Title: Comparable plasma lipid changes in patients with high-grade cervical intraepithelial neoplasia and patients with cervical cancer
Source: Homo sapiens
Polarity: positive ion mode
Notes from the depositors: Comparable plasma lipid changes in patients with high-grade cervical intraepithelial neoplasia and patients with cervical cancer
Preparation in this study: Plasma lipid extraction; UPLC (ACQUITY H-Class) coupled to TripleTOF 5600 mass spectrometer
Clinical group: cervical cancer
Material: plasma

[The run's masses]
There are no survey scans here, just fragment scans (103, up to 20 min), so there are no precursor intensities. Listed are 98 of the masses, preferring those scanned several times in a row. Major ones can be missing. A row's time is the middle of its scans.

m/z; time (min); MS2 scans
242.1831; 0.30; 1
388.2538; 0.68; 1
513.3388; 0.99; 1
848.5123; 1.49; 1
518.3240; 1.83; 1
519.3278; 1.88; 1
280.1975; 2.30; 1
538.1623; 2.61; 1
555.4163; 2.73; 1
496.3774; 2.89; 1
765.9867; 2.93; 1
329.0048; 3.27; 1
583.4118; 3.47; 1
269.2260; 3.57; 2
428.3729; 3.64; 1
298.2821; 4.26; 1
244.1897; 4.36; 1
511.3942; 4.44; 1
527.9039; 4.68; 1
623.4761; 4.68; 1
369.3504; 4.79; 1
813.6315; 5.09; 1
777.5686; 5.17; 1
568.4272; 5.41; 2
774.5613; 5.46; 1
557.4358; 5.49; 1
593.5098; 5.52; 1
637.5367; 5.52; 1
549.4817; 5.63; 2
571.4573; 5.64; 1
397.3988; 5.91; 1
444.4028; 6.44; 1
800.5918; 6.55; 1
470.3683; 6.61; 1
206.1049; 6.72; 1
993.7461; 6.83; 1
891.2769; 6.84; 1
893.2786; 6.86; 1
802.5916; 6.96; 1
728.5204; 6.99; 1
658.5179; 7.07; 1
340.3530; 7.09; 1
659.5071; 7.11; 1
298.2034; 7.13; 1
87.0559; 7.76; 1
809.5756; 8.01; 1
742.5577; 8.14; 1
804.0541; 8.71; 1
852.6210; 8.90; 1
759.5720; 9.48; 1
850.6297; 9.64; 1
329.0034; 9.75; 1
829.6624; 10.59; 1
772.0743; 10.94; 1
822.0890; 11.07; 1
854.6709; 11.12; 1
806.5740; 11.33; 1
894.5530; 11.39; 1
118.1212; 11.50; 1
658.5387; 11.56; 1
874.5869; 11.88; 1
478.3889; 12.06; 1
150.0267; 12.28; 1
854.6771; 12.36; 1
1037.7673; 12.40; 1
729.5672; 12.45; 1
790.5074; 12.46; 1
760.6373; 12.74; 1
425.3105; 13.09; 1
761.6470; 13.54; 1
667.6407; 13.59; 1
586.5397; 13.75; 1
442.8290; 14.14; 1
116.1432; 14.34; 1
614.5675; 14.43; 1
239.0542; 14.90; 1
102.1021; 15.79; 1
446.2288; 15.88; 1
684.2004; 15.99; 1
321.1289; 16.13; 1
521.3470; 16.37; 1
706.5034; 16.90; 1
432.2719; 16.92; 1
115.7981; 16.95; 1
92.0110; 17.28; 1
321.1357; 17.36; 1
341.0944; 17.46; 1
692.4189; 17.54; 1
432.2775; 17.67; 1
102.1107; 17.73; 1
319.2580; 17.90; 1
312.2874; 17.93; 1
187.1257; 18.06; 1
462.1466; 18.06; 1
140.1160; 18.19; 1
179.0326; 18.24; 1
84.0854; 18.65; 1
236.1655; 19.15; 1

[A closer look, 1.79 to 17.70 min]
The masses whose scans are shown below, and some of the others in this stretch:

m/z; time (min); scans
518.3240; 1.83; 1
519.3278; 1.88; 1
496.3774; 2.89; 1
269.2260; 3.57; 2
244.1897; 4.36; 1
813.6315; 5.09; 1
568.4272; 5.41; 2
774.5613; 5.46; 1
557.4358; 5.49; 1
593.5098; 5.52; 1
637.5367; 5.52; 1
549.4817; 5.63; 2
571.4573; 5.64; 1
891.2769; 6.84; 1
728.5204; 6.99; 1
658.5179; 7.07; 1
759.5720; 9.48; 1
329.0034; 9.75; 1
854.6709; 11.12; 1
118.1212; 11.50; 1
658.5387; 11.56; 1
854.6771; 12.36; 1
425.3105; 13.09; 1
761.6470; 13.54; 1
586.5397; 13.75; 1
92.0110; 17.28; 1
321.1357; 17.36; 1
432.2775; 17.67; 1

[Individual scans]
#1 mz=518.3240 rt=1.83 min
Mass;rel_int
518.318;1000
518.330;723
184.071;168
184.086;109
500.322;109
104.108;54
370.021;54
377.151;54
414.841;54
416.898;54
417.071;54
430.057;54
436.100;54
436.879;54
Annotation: Probably LPC 18:3, C26H48NO7P, as [M+H]+.

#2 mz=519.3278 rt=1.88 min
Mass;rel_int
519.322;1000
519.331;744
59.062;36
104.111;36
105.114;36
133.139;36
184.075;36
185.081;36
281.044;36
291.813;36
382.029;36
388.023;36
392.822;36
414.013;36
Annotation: Ion formula probably C26H49NO7P+. What was isolated is the M+1 isotope of that ion.

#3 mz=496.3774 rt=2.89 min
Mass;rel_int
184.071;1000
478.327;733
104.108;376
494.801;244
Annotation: Ion formula probably C25H55NO6P+.

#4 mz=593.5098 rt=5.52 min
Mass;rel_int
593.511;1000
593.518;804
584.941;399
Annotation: Reads as inorganic or metal-containing ion. This scan alone may not settle the call.

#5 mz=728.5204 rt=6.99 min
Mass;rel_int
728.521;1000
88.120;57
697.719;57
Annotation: Ion formula probably C40H75NO8P+. This scan alone may not settle the call.

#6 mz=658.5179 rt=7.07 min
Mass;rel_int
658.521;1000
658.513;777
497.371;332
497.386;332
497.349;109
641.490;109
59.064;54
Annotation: Ion formula probably C37H73NO6P+. Another ion of the same compound would help confirm this.

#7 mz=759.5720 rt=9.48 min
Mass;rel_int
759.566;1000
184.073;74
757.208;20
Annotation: Ion formula probably C42H81NO8P+. What was isolated is the M+1 isotope of that ion.

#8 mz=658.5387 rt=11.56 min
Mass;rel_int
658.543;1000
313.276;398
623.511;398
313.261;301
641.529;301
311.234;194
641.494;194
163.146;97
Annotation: Ion formula probably C41H72NO5+.

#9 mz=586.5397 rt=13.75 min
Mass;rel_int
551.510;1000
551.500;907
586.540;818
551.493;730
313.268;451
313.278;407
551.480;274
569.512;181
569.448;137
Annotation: Ion formula probably C35H72NO5+. This scan alone may not settle the call.

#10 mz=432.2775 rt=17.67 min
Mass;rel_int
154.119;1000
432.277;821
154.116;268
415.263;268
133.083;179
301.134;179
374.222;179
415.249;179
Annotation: Ion formula probably C18H42NO10+. This spectrum alone may not be enough to confirm it.

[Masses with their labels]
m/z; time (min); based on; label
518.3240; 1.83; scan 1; likely LPC 18:3, C26H48NO7P [M+H]+
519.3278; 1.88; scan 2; perhaps an isotope peak of C26H49NO7P+
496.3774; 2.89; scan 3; tentatively C25H55NO6P+
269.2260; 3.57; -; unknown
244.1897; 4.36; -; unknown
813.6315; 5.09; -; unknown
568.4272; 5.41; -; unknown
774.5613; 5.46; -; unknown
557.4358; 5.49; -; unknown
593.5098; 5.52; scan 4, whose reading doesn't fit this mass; unknown
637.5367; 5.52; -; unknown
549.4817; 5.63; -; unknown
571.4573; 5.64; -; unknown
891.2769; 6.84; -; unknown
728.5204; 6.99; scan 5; tentatively C40H75NO8P+
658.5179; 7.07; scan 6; tentatively C37H73NO6P+
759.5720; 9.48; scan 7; perhaps an isotope peak of C42H81NO8P+
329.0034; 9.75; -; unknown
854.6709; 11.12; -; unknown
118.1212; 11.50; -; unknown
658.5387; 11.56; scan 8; tentatively C41H72NO5+
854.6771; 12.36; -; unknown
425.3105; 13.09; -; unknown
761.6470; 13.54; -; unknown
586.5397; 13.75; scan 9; tentatively C35H72NO5+
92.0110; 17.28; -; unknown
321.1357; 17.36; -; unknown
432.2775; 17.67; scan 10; tentatively C18H42NO10+